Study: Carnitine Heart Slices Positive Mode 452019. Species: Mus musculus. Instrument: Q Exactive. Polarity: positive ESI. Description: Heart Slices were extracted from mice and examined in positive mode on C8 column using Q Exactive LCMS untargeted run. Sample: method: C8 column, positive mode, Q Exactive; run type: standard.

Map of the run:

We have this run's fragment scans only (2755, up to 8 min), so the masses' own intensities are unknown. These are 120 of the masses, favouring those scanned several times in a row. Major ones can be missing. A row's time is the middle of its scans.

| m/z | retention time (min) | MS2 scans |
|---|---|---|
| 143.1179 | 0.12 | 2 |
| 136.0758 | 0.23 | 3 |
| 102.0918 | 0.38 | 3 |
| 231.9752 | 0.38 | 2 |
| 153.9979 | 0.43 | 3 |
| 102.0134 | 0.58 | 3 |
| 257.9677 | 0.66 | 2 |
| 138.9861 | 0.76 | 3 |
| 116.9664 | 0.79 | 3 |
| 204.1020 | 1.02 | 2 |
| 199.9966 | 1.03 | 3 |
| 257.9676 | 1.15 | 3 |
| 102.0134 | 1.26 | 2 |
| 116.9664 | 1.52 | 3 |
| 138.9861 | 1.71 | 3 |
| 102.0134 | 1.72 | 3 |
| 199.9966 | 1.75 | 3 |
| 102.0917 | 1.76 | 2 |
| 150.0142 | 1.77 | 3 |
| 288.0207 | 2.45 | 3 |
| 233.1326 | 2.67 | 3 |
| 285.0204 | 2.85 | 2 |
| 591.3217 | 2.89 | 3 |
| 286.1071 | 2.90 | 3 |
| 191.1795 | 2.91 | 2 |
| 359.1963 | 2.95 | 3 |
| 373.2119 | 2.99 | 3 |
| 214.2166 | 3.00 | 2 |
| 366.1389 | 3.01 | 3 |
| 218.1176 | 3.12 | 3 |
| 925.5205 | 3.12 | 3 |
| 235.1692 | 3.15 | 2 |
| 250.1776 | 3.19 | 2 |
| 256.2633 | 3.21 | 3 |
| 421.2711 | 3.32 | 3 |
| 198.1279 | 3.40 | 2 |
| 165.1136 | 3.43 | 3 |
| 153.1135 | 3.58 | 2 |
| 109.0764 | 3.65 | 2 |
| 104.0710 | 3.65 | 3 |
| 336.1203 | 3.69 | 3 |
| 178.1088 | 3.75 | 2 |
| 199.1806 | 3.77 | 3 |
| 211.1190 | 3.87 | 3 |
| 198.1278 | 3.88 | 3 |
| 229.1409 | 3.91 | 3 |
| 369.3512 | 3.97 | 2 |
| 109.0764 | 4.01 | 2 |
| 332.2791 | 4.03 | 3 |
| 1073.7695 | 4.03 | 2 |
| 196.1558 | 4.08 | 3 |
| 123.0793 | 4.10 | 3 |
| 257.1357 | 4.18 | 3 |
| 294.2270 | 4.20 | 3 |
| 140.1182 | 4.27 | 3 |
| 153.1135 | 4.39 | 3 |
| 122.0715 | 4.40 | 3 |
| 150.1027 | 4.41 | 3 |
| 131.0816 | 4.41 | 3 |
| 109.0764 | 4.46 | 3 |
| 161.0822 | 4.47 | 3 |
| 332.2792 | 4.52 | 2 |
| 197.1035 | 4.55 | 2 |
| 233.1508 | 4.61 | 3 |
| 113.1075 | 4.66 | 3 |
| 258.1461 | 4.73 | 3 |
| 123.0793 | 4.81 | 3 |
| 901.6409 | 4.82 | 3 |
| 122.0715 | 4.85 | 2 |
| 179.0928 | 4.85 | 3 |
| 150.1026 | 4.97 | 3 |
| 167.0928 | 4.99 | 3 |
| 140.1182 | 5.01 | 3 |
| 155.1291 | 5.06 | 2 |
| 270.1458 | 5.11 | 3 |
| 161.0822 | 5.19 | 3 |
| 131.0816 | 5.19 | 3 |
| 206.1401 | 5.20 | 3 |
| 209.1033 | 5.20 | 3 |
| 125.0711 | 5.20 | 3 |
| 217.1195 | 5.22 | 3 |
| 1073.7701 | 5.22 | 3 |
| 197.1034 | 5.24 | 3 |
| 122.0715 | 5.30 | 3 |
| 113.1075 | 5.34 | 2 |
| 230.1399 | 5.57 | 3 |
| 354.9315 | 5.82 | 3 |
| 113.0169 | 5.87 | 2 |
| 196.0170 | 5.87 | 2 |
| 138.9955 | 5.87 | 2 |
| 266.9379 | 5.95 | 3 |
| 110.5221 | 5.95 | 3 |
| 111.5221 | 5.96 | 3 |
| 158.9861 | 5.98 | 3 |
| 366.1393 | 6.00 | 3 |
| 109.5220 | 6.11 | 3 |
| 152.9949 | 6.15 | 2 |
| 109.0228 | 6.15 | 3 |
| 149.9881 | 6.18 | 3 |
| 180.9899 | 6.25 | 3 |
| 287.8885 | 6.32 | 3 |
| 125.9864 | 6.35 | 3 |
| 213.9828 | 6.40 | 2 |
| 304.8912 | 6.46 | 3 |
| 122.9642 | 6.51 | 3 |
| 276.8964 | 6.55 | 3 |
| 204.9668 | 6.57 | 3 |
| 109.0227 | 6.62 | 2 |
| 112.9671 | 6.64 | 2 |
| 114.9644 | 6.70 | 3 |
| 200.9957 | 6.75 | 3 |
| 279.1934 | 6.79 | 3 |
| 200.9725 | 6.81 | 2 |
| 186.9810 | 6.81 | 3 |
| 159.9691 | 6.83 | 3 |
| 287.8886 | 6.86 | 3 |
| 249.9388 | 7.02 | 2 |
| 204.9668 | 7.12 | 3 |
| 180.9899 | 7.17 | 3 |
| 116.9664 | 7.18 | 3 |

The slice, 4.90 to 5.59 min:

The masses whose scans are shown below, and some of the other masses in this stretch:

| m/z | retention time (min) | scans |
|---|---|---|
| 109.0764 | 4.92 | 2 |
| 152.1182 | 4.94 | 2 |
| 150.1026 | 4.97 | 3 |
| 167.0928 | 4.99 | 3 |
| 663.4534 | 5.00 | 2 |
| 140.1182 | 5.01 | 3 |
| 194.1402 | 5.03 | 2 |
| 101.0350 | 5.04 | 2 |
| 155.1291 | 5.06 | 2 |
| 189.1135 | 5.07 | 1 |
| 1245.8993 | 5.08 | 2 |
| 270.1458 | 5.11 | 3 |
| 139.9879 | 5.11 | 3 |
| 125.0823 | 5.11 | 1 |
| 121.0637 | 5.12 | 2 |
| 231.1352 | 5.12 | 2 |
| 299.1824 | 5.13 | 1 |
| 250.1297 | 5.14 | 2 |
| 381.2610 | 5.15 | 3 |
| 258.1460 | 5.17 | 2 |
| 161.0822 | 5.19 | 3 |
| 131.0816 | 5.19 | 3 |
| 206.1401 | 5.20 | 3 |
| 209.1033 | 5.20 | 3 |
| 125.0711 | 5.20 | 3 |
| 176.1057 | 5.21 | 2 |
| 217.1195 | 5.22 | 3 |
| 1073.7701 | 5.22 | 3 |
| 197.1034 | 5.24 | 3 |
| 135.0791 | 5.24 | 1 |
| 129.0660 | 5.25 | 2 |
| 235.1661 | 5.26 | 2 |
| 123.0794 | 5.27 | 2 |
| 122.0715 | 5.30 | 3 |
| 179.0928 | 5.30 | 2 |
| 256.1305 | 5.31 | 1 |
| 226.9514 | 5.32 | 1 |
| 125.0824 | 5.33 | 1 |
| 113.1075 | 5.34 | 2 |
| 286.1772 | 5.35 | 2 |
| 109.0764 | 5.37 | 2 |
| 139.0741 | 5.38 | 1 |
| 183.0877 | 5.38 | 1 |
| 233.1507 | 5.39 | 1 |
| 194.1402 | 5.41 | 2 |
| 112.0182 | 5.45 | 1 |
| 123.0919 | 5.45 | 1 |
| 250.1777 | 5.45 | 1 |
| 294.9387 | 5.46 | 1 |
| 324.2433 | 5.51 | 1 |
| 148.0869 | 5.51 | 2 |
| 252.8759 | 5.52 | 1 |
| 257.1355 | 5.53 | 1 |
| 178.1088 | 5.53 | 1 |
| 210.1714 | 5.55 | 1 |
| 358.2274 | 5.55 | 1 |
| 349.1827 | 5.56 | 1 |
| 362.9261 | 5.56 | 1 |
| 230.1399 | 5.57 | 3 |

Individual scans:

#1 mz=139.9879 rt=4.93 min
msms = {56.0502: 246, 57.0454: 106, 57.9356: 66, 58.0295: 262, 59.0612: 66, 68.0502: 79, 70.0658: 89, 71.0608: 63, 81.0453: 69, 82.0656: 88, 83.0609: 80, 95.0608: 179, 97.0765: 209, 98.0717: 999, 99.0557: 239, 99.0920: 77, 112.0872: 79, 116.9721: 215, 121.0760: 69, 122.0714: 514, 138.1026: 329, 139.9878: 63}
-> Unassigned.

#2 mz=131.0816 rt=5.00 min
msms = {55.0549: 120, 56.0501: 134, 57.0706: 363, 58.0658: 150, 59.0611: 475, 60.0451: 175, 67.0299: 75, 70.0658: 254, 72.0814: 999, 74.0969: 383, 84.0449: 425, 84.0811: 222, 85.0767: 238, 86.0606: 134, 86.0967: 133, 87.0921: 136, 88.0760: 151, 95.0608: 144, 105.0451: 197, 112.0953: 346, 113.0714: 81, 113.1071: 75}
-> Likely formula C5H10N2O2 ([M+H]+, ion C5H11N2O2+). Estimated probability 0.81.
Peak formulas, by exact mass:
  55.0549 C4H7+ (CH4N2O2 lost)
  56.0501 C3H6N+ (C2H5NO2 lost)
  57.0706 C4H9+ (CH2N2O2 lost)
  58.0658 C3H8N+ (C2H3NO2 lost)
  59.0611 C2H7N2+ (C3H4O2 lost)
  60.0451 C2H6NO+ (C3H5NO lost)
  67.0299 C3H3N2+
  70.0658 C4H8N+ (CH3NO2 lost)
  72.0814 C4H10N+ (CHNO2 lost)
  84.0449 C4H6NO+ (CH5NO lost)
  85.0767 C4H9N2+ (CH2O2 lost)
  86.0606 C4H8NO+ (CH3NO lost)
  87.0921 C4H11N2+ (CO2 lost)
  88.0760 C4H10NO+ (HNCO lost)
  95.0608 C5H7N2+ (2 H2O lost)
  113.0714 C5H9N2O+ (H2O lost)

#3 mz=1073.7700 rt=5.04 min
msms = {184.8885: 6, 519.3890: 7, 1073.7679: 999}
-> Reads as siloxane background ion. This scan alone may not settle the call. Estimated probability 0.93.

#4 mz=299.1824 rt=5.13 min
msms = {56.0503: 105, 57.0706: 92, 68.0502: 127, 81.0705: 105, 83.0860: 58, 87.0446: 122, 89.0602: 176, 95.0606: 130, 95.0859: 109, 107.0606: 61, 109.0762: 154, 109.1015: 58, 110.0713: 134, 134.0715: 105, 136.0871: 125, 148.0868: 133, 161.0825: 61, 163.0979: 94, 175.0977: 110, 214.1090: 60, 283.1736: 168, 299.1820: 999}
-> Tentative composition C14H28NaO5+. This scan alone may not settle the call.

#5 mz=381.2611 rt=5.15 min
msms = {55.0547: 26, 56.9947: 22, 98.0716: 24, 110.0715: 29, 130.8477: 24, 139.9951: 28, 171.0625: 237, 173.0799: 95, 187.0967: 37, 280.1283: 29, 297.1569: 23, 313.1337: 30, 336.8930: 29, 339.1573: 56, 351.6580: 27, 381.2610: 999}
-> Composition C20H38NaO5+; not identified further. Another ion of the same compound would help confirm this.

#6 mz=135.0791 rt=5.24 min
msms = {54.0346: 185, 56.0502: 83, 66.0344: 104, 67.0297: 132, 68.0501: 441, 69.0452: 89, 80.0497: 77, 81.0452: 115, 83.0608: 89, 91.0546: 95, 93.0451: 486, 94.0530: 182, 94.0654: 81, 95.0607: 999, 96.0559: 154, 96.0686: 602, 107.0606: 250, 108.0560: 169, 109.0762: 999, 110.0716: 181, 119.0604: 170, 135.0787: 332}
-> Fragments with one fitting formula: 119.0604 C7H7N2+, 108.0560 C5H6N3+, 107.0606 C6H7N2+, 96.0559 C4H6N3+, 95.0607 C5H7N2+, 94.0654 C6H8N+, 93.0451 C5H5N2+, 91.0546 C7H7+, 83.0608 C4H7N2+, 81.0452 C4H5N2+, 80.0497 C5H6N+, 69.0452 C3H5N2+.

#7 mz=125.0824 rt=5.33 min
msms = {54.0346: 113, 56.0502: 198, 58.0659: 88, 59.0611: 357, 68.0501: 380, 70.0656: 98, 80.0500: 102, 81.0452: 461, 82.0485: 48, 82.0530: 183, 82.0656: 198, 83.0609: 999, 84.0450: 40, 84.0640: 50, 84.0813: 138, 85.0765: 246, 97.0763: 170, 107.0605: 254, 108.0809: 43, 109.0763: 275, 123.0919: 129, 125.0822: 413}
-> Tentative composition C5H9N4+. Estimated probability 0.67.
Peak formulas, by exact mass:
  54.0346 C3H4N+ (C2H5N3 lost)
  56.0502 C3H6N+ (C2H3N3 lost)
  58.0659 C3H8N+ (C2HN3 lost)
  59.0611 C2H7N2+ (C3H2N2 lost)
  68.0501 C4H6N+ (CH3N3 lost)
  70.0656 C4H8N+ (CHN3 lost)
  81.0452 C4H5N2+ (CH4N2 lost)
  83.0609 C4H7N2+ (CH2N2 lost)
  85.0765 C4H9N2+ (CN2 lost)
  125.0822 precursor

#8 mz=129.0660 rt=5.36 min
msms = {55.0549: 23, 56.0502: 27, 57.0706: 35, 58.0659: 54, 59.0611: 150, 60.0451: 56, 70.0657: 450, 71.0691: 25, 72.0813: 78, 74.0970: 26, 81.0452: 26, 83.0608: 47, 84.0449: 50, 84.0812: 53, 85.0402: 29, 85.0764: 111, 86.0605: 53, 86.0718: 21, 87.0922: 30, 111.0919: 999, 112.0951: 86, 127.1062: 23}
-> Tentative composition C5H9N2O2+. Much of the strong signal is not assigned to this ion.

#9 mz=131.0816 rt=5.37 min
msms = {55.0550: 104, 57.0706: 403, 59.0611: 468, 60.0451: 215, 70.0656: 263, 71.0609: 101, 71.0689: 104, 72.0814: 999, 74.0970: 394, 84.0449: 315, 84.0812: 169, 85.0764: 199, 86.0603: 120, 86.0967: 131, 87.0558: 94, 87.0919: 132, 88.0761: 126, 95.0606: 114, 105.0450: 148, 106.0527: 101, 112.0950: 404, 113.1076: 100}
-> Likely formula C5H10N2O2 ([M+H]+, ion C5H11N2O2+). Estimated probability 0.81.
Peak formulas, by exact mass:
  55.0550 C4H7+ (CH4N2O2 lost)
  57.0706 C4H9+ (CH2N2O2 lost)
  59.0611 C2H7N2+ (C3H4O2 lost)
  60.0451 C2H6NO+ (C3H5NO lost)
  70.0656 C4H8N+ (CH3NO2 lost)
  71.0609 C3H7N2+ (C2H4O2 lost)
  72.0814 C4H10N+ (CHNO2 lost)
  84.0449 C4H6NO+ (CH5NO lost)
  85.0764 C4H9N2+ (CH2O2 lost)
  86.0603 C4H8NO+ (CH3NO lost)
  87.0558 C3H7N2O+ (C2H4O lost)
  87.0919 C4H11N2+ (CO2 lost)
  88.0761 C4H10NO+ (HNCO lost)
  95.0606 C5H7N2+ (2 H2O lost)

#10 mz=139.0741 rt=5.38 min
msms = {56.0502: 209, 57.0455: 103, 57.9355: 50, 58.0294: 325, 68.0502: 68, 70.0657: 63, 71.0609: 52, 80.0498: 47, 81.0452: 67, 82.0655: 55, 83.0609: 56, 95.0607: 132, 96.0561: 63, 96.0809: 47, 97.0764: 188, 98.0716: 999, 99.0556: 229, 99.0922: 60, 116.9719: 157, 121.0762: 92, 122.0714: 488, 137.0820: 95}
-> Fragments with one fitting formula: 122.0714 C6H8N3+, 99.0556 C4H7N2O+, 98.0716 C4H8N3+, 97.0764 C5H9N2+, 96.0561 C4H6N3+, 95.0607 C5H7N2+, 83.0609 C4H7N2+, 82.0655 C5H8N+, 81.0452 C4H5N2+.

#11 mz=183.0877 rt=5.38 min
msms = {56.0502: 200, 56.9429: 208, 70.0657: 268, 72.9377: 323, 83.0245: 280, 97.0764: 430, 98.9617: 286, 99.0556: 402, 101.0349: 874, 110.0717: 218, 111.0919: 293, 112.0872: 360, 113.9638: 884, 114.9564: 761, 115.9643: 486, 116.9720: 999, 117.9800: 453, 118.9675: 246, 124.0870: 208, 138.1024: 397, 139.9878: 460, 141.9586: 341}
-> Tentative composition C7H11N4O2+. This spectrum alone may not be enough to confirm it. Much of the strong signal is not assigned to this ion.

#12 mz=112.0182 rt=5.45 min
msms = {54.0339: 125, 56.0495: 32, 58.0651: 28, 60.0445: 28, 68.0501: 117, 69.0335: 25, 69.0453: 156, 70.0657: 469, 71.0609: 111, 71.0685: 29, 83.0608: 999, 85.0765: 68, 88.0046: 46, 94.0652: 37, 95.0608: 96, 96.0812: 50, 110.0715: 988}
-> Not annotated.

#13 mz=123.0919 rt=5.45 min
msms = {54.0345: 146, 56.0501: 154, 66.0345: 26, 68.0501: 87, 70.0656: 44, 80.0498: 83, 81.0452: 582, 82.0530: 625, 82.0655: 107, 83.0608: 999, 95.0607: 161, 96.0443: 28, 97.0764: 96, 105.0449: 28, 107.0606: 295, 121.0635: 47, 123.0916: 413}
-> Likely formula C7H10N2 ([M+H]+, ion C7H11N2+). Estimated probability 0.75.
Peak formulas, by exact mass:
  54.0345 C3H4N+ (C4H7N lost)
  56.0501 C3H6N+ (C4H5N lost)
  68.0501 C4H6N+ (C3H5N lost)
  70.0656 C4H8N+ (C3H3N lost)
  80.0498 C5H6N+ (C2H5N lost)
  81.0452 C4H5N2+ (C3H6 lost)
  82.0655 C5H8N+ (C2H3N lost)
  83.0608 C4H7N2+ (C3H4 lost)
  95.0607 C5H7N2+ (C2H4 lost)
  97.0764 C5H9N2+ (C2H2 lost)
  107.0606 C6H7N2+ (CH4 lost)
  123.0916 precursor

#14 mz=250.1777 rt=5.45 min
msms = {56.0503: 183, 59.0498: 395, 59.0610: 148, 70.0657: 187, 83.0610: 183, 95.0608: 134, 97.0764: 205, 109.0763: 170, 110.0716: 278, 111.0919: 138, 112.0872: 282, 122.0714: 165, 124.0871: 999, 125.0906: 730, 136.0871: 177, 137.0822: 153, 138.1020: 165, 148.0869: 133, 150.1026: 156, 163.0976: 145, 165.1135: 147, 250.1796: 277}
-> Fragments with one fitting formula: 165.1135 C8H13N4+, 163.0976 C8H11N4+, 137.0822 C6H9N4+.

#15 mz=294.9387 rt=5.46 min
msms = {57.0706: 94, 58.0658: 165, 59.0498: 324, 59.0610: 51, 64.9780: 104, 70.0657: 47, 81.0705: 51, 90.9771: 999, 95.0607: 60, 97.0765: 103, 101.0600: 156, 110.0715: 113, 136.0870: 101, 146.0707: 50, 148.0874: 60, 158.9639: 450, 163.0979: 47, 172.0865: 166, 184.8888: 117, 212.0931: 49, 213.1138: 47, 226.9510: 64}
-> Reads as salt cluster ion. Estimated probability 0.91.

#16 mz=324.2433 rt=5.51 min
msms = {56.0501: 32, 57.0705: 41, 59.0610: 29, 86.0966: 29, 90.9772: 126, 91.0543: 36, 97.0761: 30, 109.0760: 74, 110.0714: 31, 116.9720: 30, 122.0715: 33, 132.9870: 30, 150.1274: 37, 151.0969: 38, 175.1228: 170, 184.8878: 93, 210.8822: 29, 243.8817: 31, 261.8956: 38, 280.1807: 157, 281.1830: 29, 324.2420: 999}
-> [M+H]+ of C21H29N3; best candidate, uncertain: 4-[4-(diethylamino)benzenecarboximidoyl]-N,N-diethylaniline, CCN(CC)c1ccc(C(=N)c2ccc(N(CC)CC)cc2)cc1. Estimated probability 0.70.
Peak formulas, by exact mass:
  56.0501 C3H6N+
  57.0705 C4H9+
  59.0610 C2H7N2+
  86.0966 C5H12N+
  91.0543 C7H7+
  97.0761 C5H9N2+
  109.0760 C6H9N2+
  110.0714 C5H8N3+
  122.0715 C6H8N3+
  150.1274 C10H16N+ (C11H14N2 lost)
  175.1228 C11H15N2+ (C10H15N lost)
  280.1807 C18H22N3+ (C3H8 lost)
  324.2420 precursor
Candidates for C21H29N3 [M+H]+, with the chance of each:
  4-[4-(diethylamino)benzenecarboximidoyl]-N,N-diethylaniline, CCN(CC)c1ccc(C(=N)c2ccc(N(CC)CC)cc2)cc1 0.70
  none of these 0.30

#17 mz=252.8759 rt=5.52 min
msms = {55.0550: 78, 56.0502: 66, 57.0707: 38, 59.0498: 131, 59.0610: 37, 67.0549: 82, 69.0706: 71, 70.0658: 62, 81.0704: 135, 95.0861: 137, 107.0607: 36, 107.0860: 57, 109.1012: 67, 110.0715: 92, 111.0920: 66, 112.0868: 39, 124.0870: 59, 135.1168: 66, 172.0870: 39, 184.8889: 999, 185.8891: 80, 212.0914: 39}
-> No annotation.

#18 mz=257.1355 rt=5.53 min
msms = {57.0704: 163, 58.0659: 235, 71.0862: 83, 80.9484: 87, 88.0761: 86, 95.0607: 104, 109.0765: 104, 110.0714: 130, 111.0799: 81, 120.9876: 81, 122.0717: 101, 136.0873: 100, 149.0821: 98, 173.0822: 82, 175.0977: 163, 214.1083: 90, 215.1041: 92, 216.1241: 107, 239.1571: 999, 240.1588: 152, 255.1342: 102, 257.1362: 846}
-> Fragments with one fitting formula: 149.0821 C7H9N4+, 122.0717 C6H8N3+, 110.0714 C5H8N3+, 88.0761 C4H10NO+.

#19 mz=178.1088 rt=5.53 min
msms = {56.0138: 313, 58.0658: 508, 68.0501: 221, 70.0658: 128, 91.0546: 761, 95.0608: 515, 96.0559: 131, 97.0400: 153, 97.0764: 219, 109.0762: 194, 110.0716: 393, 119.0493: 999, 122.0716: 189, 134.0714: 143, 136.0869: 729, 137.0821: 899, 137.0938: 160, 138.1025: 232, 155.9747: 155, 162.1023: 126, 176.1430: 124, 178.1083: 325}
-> Composition C8H12N5+; not identified further. Estimated probability 0.93.
Peak formulas, by exact mass:
  58.0658 C3H8N+ (C5H4N4 lost)
  68.0501 C4H6N+ (C4H6N4 lost)
  70.0658 C4H8N+ (C4H4N4 lost)
  95.0608 C5H7N2+ (C3H5N3 lost)
  96.0559 C4H6N3+ (C4H6N2 lost)
  97.0764 C5H9N2+ (C3H3N3 lost)
  109.0762 C6H9N2+ (C2H3N3 lost)
  110.0716 C5H8N3+ (C3H4N2 lost)
  122.0716 C6H8N3+ (C2H4N2 lost)
  134.0714 C7H8N3+ (CH4N2 lost)
  136.0869 C7H10N3+ (CH2N2 lost)
  137.0821 C6H9N4+ (C2H3N lost)
  137.0938 C7H11N3+•
  138.1025 C7H12N3+ (CN2 lost)
  178.1083 precursor

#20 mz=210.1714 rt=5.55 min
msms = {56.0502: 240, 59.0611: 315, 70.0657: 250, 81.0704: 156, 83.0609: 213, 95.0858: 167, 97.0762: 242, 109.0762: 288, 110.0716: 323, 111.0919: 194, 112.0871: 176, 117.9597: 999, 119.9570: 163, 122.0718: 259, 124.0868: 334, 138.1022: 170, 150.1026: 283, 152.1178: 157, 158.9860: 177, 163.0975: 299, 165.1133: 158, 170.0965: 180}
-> Neutral losses: C2H7N to 165.1133. Fragments with one fitting formula: 165.1133 C8H13N4+, 150.1026 C8H12N3+, 138.1022 C7H12N3+, 124.0868 C6H10N3+, 112.0871 C5H10N3+, 111.0919 C6H11N2+, 110.0716 C5H8N3+, 109.0762 C6H9N2+, 97.0762 C5H9N2+. Possible markers: 110.0716 (histidine immonium).

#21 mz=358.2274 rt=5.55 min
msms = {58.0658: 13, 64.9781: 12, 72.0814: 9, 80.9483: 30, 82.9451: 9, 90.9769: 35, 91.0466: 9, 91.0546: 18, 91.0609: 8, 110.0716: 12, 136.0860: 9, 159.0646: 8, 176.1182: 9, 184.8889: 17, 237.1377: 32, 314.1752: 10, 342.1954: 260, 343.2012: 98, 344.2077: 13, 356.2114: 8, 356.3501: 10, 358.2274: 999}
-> Likely formula C24H28N3 ([M]+, ion C24H28N3+).

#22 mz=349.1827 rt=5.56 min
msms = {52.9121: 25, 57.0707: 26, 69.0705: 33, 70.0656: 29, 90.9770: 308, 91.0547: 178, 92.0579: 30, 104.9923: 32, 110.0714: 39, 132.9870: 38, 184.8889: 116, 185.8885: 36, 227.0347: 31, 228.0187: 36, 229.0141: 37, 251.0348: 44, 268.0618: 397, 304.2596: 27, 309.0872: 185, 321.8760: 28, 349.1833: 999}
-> Tentative composition C14H30NaO8+. Another ion of the same compound would help confirm this.

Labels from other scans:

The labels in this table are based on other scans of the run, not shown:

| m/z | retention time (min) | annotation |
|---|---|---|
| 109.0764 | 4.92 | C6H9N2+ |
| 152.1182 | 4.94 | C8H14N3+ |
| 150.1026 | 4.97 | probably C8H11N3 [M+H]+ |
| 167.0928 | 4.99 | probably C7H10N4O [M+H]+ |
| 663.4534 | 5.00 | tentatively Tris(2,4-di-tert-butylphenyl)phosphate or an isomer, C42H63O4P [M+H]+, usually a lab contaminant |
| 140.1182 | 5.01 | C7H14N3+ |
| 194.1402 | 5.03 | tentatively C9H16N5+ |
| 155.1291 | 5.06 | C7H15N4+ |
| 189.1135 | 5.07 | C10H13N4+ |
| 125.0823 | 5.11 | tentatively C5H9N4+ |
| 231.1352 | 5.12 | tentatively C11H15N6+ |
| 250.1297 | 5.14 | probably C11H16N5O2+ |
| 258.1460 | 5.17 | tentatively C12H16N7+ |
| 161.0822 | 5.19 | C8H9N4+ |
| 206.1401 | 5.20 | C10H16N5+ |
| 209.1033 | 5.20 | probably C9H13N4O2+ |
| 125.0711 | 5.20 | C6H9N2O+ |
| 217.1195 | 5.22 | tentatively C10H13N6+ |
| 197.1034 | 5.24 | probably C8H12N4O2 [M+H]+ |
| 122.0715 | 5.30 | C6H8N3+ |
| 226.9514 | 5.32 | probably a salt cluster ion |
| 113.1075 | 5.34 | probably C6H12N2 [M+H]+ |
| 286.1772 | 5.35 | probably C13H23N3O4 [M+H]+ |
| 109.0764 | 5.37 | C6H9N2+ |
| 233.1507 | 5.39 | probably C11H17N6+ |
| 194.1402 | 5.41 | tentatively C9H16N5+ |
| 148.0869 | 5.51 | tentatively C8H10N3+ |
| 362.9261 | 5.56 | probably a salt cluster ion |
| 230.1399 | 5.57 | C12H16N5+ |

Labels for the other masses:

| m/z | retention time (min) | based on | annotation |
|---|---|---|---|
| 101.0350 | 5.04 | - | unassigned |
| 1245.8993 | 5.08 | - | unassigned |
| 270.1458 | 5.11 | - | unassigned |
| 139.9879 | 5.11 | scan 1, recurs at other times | unassigned (perhaps background, or a peak's tail) |
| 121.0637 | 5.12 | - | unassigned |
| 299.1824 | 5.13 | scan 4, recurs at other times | tentatively C14H28NaO5+ (perhaps background, or a peak's tail) |
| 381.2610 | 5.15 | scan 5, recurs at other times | probably C20H38NaO5+ (perhaps background, or a peak's tail) |
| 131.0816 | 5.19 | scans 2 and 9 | probably C5H10N2O2 [M+H]+ |
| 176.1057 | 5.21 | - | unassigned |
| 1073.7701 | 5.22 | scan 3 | probably a siloxane background ion |
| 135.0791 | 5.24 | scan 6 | unassigned |
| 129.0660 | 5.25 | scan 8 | tentatively C5H9N2O2+ (the spectrum may be mixed) |
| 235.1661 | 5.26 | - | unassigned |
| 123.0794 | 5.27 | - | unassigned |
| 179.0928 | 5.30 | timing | probably [M+H-H2O]+ of the molecule that gives 197.1034 (C8H12N4O2) |
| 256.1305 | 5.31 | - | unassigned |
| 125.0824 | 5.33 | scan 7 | tentatively C5H9N4+ |
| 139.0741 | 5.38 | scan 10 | unassigned |
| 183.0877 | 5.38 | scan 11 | tentatively C7H11N4O2+ (the spectrum may be mixed) |
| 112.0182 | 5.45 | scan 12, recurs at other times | unassigned (perhaps background, or a peak's tail) |
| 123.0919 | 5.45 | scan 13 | probably C7H10N2 [M+H]+ |
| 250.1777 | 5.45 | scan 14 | unassigned |
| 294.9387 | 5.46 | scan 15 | probably a salt cluster ion |
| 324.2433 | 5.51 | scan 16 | tentatively 4-[4-(diethylamino)benzenecarboximidoyl]-N,N-diethylaniline, C21H29N3 [M+H]+, usually a lab contaminant |
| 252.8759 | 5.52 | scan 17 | unassigned |
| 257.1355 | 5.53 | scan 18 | unassigned |
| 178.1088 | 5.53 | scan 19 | C8H12N5+ |
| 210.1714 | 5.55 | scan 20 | unassigned |
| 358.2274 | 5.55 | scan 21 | probably C24H28N3 [M]+ |
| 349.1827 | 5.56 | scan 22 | tentatively C14H30NaO8+ |

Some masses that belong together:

- At 5.24 min, 2 masses probably come from one molecule, C8H12N4O2: 197.1034 [M+H]+ and 179.0928 [M+H-H2O]+.